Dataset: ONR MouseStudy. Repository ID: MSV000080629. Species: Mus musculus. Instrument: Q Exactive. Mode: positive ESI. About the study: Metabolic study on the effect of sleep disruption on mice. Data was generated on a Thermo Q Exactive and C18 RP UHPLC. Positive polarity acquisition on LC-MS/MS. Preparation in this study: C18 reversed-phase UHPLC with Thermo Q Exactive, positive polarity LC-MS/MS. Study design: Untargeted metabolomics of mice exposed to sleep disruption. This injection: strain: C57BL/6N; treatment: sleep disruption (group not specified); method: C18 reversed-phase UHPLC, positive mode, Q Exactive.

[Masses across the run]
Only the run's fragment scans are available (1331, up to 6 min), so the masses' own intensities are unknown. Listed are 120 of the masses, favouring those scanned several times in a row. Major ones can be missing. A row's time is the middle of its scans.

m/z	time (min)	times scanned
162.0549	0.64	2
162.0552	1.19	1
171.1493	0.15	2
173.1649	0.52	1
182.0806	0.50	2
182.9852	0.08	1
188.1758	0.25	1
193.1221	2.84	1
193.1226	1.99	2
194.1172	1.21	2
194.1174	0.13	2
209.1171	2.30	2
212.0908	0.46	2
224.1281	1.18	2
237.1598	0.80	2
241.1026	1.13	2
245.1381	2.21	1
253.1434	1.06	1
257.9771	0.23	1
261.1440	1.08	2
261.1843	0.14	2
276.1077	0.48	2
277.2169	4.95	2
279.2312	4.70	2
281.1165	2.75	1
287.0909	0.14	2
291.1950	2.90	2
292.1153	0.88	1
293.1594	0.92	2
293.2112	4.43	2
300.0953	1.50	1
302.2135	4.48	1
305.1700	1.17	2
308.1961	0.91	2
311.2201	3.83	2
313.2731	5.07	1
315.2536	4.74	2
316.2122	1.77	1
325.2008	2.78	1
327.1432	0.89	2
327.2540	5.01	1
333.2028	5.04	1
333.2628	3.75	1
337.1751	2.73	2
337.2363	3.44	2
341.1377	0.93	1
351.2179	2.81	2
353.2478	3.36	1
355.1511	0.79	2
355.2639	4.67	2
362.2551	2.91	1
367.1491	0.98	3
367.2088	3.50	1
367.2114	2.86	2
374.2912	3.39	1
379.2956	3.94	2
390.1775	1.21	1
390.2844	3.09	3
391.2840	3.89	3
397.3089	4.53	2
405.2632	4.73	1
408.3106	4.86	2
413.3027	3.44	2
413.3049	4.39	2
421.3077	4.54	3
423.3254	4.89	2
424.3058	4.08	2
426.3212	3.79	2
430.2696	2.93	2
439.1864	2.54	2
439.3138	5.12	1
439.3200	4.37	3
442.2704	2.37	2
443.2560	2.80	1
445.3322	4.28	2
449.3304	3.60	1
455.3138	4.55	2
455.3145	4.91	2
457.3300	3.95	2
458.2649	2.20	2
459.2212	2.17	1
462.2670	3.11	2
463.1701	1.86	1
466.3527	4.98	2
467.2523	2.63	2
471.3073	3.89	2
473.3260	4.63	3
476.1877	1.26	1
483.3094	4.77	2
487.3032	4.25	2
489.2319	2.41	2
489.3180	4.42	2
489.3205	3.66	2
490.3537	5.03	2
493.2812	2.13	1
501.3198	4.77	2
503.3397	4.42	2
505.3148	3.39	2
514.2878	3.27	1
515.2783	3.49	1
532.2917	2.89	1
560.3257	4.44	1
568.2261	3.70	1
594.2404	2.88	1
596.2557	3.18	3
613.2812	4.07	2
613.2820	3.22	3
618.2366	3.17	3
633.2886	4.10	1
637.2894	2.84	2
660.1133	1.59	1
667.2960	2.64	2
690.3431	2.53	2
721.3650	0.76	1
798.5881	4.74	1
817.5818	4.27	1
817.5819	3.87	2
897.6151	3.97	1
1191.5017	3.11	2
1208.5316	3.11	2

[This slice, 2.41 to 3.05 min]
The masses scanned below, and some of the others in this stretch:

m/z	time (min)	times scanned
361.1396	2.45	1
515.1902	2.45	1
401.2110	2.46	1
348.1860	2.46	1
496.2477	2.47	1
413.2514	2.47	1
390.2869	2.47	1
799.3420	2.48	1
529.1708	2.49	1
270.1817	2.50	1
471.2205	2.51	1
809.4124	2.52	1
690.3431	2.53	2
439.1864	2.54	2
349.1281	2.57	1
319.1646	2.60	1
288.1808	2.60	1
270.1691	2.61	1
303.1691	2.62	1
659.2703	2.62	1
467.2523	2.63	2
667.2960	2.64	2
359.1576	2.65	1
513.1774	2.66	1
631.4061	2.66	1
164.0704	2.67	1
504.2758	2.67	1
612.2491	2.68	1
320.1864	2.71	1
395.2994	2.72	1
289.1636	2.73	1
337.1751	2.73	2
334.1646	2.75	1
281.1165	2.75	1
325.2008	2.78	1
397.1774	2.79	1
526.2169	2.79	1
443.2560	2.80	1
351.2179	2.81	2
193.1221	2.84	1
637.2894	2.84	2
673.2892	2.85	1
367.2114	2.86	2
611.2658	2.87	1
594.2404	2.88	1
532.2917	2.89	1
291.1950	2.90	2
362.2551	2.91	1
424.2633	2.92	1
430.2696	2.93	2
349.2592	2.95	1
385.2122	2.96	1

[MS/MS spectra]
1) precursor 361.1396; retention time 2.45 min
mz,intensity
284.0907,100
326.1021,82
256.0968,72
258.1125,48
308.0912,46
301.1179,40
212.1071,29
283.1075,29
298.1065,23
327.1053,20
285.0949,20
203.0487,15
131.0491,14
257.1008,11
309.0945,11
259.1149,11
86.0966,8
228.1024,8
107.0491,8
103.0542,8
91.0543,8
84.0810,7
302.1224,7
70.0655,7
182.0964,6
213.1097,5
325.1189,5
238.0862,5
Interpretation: Tentative composition C18H21N2O6+. The call may need more than this one scan.
Peak formulas, by exact mass:
  m/z 70.0655 C4H8N+
  m/z 84.0810 C5H10N+
  m/z 86.0966 C5H12N+
  m/z 91.0543 C7H7+
  m/z 103.0542 C8H7+
  m/z 107.0491 C7H7O+
  m/z 131.0491 C9H7O+
  m/z 182.0964 C13H12N+
  m/z 212.1071 C14H14NO+
  m/z 228.1024 C14H14NO2+
  m/z 238.0862 C15H12NO2+
  m/z 256.0968 C15H14NO3+
  m/z 258.1125 C15H16NO3+
  m/z 283.1075 C16H15N2O3+ (C2H6O3 lost)
  m/z 284.0907 C16H14NO4+ (C2H7NO2 lost)
  m/z 298.1065 C17H16NO4+ (CH5NO2 lost)
  m/z 301.1179 C16H17N2O4+ (C2H4O2 lost)
  m/z 308.0912 C18H14NO4+ (2 H2O + NH3 lost)
  m/z 325.1189 C18H17N2O4+ (2 H2O lost)
  m/z 326.1021 C18H16NO5+ (H2O + NH3 lost)

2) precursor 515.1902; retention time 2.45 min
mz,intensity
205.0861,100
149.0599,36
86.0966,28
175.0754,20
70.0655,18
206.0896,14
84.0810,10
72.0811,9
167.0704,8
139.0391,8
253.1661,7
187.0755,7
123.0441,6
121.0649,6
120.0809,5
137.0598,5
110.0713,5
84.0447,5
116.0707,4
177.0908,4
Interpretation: Low-mass fragments fit 120.0809 C8H10N+, 86.0966 C5H12N+, 84.0810 C5H10N+, 72.0811 C4H10N+, 70.0655 C4H8N+. Commonly read as 86.0966 (leucine or isoleucine immonium), 70.0655 (proline immonium), though other structures fit. No confident formula. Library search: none.

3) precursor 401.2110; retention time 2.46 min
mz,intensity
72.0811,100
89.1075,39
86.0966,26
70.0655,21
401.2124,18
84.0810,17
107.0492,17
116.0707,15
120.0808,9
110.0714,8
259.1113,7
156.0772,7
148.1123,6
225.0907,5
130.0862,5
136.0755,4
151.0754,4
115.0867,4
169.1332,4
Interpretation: Low-mass fragments fit 148.1123 C10H14N+, 120.0808 C8H10N+, 116.0707 C5H10NO2+, 89.1075 C4H13N2+, 86.0966 C5H12N+, 84.0810 C5H10N+, 72.0811 C4H10N+, 70.0655 C4H8N+. Commonly read as 86.0966 (leucine or isoleucine immonium), 84.0810 (lysine or pipecolate immonium), 70.0655 (proline immonium), though other structures fit. Candidate ion formulas, none certain: C19H33N2O5S+, score 0.50. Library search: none.

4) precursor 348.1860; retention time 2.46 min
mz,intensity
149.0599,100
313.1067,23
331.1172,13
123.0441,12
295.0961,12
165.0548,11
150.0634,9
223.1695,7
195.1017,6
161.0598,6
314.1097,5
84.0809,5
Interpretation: Tentative composition C16H30NO5S+. A better scan would help confirm this.
Peak formulas, by exact mass:
  m/z 84.0809 C5H10N+
  m/z 123.0441 C7H7O2+
  m/z 149.0599 C9H9O2+
  m/z 161.0598 C10H9O2+
  m/z 165.0548 C9H9O3+
  m/z 195.1017 C11H15O3+
  m/z 223.1695 C14H23O2+

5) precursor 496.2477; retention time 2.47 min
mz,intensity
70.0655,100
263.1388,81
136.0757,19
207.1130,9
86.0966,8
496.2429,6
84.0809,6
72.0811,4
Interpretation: Low-mass fragments fit 86.0966 C5H12N+, 84.0809 C5H10N+, 70.0655 C4H8N+. Commonly read as 70.0655 (proline immonium), though other structures fit. No confident formula. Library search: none.

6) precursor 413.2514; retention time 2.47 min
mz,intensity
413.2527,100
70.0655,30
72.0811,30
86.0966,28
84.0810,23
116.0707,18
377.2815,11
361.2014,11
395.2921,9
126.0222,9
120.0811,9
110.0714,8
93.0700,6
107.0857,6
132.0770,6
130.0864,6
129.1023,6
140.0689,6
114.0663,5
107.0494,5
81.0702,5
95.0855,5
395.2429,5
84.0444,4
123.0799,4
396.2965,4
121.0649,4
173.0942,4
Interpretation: Mass differences fit H2O to 395.2429. Low-mass fragments fit 120.0811 C8H10N+, 116.0707 C5H10NO2+, 107.0857 C8H11+, 95.0855 C7H11+, 93.0700 C7H9+, 86.0966 C5H12N+, 84.0810 C5H10N+, 84.0444 C4H6NO+, 81.0702 C6H9+, 72.0811 C4H10N+, 70.0655 C4H8N+. Commonly read as 120.0811 (phenylalanine immonium), 86.0966 (leucine or isoleucine immonium), 84.0810 (lysine or pipecolate immonium), though other structures fit. No confident formula. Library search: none.

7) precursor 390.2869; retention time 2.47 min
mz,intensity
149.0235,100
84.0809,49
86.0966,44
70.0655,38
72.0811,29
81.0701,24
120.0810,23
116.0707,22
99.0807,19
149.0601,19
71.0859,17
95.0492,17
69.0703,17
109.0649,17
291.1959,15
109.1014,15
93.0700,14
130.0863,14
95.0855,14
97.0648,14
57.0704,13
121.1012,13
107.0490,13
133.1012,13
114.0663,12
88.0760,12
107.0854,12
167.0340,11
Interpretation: Tentative composition C20H40NO6+. A better scan would help confirm this.
Peak formulas, by exact mass:
  m/z 57.0704 C4H9+
  m/z 69.0703 C5H9+
  m/z 71.0859 C5H11+
  m/z 81.0701 C6H9+
  m/z 93.0700 C7H9+
  m/z 95.0492 C6H7O+
  m/z 95.0855 C7H11+
  m/z 97.0648 C6H9O+
  m/z 99.0807 C6H11O+
  m/z 107.0490 C7H7O+
  m/z 107.0854 C8H11+
  m/z 109.0649 C7H9O+
  m/z 109.1014 C8H13+
  m/z 149.0235 C8H5O3+
  m/z 149.0601 C9H9O2+
  m/z 167.0340 C8H7O4+
  m/z 291.1959 C18H27O3+

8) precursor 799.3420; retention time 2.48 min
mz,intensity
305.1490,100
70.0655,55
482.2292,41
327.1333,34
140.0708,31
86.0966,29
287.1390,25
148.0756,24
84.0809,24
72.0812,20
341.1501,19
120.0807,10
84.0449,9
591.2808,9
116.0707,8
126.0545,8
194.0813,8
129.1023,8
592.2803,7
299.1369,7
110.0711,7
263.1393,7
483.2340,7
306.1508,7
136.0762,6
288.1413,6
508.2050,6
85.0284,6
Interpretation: Low-mass fragments fit 136.0762 C8H10NO+, 120.0807 C8H10N+, 116.0707 C5H10NO2+, 86.0966 C5H12N+, 85.0284 C4H5O2+, 84.0809 C5H10N+, 84.0449 C4H6NO+, 72.0812 C4H10N+, 70.0655 C4H8N+. Commonly read as 86.0966 (leucine or isoleucine immonium), 84.0809 (lysine or pipecolate immonium), 70.0655 (proline immonium), though other structures fit. No confident formula. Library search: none.

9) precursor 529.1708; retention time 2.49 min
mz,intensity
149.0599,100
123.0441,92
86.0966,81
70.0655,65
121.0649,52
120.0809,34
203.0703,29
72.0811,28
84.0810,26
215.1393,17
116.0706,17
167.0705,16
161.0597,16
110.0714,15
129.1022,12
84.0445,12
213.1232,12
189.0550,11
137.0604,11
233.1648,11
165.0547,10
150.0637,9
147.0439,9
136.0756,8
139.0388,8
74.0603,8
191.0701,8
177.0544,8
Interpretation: Low-mass fragments fit 120.0809 C8H10N+, 116.0706 C5H10NO2+, 86.0966 C5H12N+, 84.0810 C5H10N+, 84.0445 C4H6NO+, 74.0603 C3H8NO+, 72.0811 C4H10N+, 70.0655 C4H8N+. Commonly read as 120.0809 (phenylalanine immonium), 86.0966 (leucine or isoleucine immonium), 84.0810 (lysine or pipecolate immonium), though other structures fit. No confident formula. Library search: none.

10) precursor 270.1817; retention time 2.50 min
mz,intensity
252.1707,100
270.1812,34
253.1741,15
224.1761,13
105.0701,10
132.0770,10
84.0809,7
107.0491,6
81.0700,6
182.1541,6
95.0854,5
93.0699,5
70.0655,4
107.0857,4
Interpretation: Ion C13H24N3O3+, likely [M+H]+ of C13H23N3O3; structure open.
Peak formulas, by exact mass:
  m/z 70.0655 C4H8N+
  m/z 81.0700 C6H9+
  m/z 84.0809 C5H10N+
  m/z 93.0699 C7H9+
  m/z 95.0854 C7H11+
  m/z 105.0701 C8H9+
  m/z 107.0491 C7H7O+
  m/z 107.0857 C8H11+
  m/z 132.0770 C4H10N3O2+
  m/z 182.1541 C11H20NO+ (C2H4N2O2 lost)
  m/z 224.1761 C12H22N3O+ (CH2O2 lost)
  m/z 252.1707 C13H22N3O2+ (H2O lost)
  m/z 270.1812 precursor

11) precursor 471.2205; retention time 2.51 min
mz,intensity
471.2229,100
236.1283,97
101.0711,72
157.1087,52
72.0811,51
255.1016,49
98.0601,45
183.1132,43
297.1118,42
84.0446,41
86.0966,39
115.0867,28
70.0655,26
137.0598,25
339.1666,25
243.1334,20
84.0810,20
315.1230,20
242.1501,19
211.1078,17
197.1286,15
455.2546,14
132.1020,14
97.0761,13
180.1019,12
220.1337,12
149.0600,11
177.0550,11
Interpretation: Low-mass fragments fit 115.0867 C5H11N2O+, 101.0711 C4H9N2O+, 97.0761 C5H9N2+, 86.0966 C5H12N+, 84.0810 C5H10N+, 84.0446 C4H6NO+, 72.0811 C4H10N+, 70.0655 C4H8N+. Commonly read as 86.0966 (leucine or isoleucine immonium), 84.0810 (lysine or pipecolate immonium), 84.0446 (glutamate or glutamine fragment), though other structures fit. No confident formula. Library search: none.

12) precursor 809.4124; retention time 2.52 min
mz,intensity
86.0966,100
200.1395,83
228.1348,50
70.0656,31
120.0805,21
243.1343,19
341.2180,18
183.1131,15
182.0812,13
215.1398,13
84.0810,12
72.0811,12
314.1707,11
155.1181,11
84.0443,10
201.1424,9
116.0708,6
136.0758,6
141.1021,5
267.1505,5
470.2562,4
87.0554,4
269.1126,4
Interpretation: Low-mass fragments fit 120.0805 C8H10N+, 116.0708 C5H10NO2+, 86.0966 C5H12N+, 84.0810 C5H10N+, 84.0443 C4H6NO+, 72.0811 C4H10N+, 70.0656 C4H8N+. Commonly read as 120.0805 (phenylalanine immonium), 86.0966 (leucine or isoleucine immonium), 70.0656 (proline immonium), though other structures fit. No confident formula. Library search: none.

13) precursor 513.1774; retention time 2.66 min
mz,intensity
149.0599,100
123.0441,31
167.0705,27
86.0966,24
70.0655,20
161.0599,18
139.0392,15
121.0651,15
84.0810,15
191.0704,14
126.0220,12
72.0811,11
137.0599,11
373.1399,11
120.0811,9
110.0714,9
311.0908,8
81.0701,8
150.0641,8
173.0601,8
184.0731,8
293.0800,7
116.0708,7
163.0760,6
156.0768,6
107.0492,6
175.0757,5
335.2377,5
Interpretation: Low-mass fragments fit 120.0811 C8H10N+, 116.0708 C5H10NO2+, 86.0966 C5H12N+, 84.0810 C5H10N+, 81.0701 C6H9+, 72.0811 C4H10N+, 70.0655 C4H8N+. Commonly read as 70.0655 (proline immonium), though other structures fit. No confident formula. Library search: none.

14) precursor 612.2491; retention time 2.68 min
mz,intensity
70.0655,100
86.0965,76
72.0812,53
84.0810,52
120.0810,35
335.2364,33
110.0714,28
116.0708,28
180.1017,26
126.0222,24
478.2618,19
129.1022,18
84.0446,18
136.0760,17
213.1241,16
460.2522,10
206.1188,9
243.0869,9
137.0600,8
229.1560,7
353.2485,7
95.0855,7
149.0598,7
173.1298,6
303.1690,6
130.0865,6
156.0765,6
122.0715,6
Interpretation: Low-mass fragments fit 120.0810 C8H10N+, 116.0708 C5H10NO2+, 95.0855 C7H11+, 86.0965 C5H12N+, 84.0810 C5H10N+, 84.0446 C4H6NO+, 72.0812 C4H10N+, 70.0655 C4H8N+. Commonly read as 120.0810 (phenylalanine immonium), 86.0965 (leucine or isoleucine immonium), 84.0810 (lysine or pipecolate immonium), though other structures fit. No confident formula. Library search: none.

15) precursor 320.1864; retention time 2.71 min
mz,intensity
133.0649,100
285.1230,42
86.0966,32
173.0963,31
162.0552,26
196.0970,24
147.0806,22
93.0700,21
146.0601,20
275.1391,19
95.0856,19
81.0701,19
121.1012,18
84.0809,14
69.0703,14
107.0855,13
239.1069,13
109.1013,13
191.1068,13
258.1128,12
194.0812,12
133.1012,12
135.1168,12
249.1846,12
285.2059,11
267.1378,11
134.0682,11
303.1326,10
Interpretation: Reads as metal adduct ion.

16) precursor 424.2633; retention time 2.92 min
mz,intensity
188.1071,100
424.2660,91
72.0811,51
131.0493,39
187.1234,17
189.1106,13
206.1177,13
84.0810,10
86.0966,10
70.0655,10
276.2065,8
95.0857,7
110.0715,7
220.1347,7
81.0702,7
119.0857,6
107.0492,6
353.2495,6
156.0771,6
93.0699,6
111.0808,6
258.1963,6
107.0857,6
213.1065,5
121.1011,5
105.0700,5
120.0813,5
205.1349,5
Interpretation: Candidate ion formulas, none certain: C22H38N3O3S+, score 0.60. Top candidate: [M+H]+ of C22H37N3O3S. Assuming C22H38N3O3S+: peaks explained: 276.2065 C16H26N3O+, 258.1963 C16H24N3+, 220.1347 C13H18NO2+, 213.1065 C10H17N2OS+, 206.1177 C12H16NO2+, 205.1349 C12H17N2O+, 188.1071 C12H14NO+, 187.1234 C12H15N2+, 156.0771 C6H10N3O2+, 131.0493 C9H7O+, 120.0813 C8H10N+, 119.0857 C9H11+, 111.0808 C7H11O+, 110.0715 C5H8N3+, 107.0857 C8H11+, 107.0492 C7H7O+, 105.0700 C8H9+, 95.0857 C7H11+, 93.0699 C7H9+, 86.0966 C5H12N+, 84.0810 C5H10N+, 81.0702 C6H9+, 72.0811 C4H10N+, 70.0655 C4H8N+. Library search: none.

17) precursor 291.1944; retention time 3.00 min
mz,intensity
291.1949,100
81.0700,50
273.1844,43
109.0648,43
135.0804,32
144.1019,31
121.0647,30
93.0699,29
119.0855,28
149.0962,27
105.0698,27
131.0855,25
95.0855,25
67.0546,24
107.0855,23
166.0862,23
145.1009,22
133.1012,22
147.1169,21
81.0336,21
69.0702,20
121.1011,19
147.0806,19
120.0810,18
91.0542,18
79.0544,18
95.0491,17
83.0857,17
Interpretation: Mass differences fit H2O to 273.1844. Low-mass fragments fit 145.1009 C11H13+, 131.0855 C10H11+, 119.0855 C9H11+, 107.0855 C8H11+, 105.0698 C8H9+, 95.0855 C7H11+, 93.0699 C7H9+, 91.0542 C7H7+, 83.0857 C6H11+, 81.0700 C6H9+, 79.0544 C6H7+, 69.0702 C5H9+, 67.0546 C5H7+. Commonly read as 91.0542 (benzyl or tropylium), though other structures fit. No confident formula. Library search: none.

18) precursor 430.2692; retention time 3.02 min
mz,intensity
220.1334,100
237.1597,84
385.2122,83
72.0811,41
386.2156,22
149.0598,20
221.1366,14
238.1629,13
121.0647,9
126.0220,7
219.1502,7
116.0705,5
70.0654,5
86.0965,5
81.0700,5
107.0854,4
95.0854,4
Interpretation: Mass differences fit C2H7N to 385.2122. Low-mass fragments fit 116.0705 C5H10NO2+, 72.0811 C4H10N+. Candidate ion formulas, none certain: C24H36N3O4+, score 0.13. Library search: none.

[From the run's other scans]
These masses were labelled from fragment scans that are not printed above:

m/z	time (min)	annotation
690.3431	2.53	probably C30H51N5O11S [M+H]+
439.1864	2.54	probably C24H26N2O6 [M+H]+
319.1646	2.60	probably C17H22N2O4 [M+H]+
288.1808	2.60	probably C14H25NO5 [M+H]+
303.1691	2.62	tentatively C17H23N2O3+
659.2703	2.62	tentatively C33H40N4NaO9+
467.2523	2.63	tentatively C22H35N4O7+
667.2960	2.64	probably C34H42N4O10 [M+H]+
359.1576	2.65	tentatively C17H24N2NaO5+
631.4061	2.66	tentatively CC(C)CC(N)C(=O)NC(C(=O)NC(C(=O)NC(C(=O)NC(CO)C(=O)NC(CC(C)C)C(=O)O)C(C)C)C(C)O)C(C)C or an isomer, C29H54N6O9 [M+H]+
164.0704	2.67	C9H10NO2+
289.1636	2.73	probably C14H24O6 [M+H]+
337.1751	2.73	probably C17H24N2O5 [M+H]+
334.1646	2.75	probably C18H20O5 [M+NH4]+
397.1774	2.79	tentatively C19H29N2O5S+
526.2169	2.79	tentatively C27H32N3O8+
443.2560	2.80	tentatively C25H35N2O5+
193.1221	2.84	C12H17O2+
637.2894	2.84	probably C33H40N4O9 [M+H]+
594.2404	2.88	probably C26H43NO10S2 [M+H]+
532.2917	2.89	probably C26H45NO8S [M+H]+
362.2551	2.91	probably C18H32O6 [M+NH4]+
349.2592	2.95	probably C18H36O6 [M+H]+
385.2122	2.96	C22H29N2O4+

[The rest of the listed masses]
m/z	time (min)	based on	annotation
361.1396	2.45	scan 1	tentatively C18H21N2O6+
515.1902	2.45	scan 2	unknown
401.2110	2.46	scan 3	unknown
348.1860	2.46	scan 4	tentatively C16H30NO5S+
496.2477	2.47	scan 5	unknown
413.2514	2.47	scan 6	unknown
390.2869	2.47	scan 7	tentatively C20H40NO6+
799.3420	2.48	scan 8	unknown
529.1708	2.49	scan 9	unknown
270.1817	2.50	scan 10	probably C13H23N3O3 [M+H]+
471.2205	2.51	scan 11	unknown
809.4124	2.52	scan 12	unknown
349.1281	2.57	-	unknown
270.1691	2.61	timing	probably [M+H-H2O]+ of the molecule that gives 288.1808 (C14H25NO5)
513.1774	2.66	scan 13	unknown
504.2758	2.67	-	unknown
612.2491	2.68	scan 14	unknown
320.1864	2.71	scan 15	probably a metal adduct ion
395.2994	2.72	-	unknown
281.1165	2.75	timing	probably [M+H-2H2O]+ of the molecule that gives 334.1646 (C18H20O5)
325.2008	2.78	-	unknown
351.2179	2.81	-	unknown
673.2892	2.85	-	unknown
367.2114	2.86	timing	probably [M+Na]+ of the molecule that gives 362.2551 (C18H32O6)
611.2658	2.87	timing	probably [M+NH4]+ of the molecule that gives 594.2404 (C26H43NO10S2)
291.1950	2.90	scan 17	unknown
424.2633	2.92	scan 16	unknown
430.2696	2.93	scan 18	unknown

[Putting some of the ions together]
- At 2.60 min, 2 masses probably come from one molecule, C14H25NO5: 288.1808 [M+H]+ and 270.1691 [M+H-H2O]+.
- At 2.75 min, 2 masses probably come from one molecule, C18H20O5: 334.1646 [M+NH4]+ and 281.1165 [M+H-2H2O]+.
- At 2.88 min, 2 masses probably come from one molecule, C26H43NO10S2: 594.2404 [M+H]+ and 611.2658 [M+NH4]+.
- At 2.91 min, 2 masses probably come from one molecule, C18H32O6: 362.2551 [M+NH4]+ and 367.2114 [M+Na]+.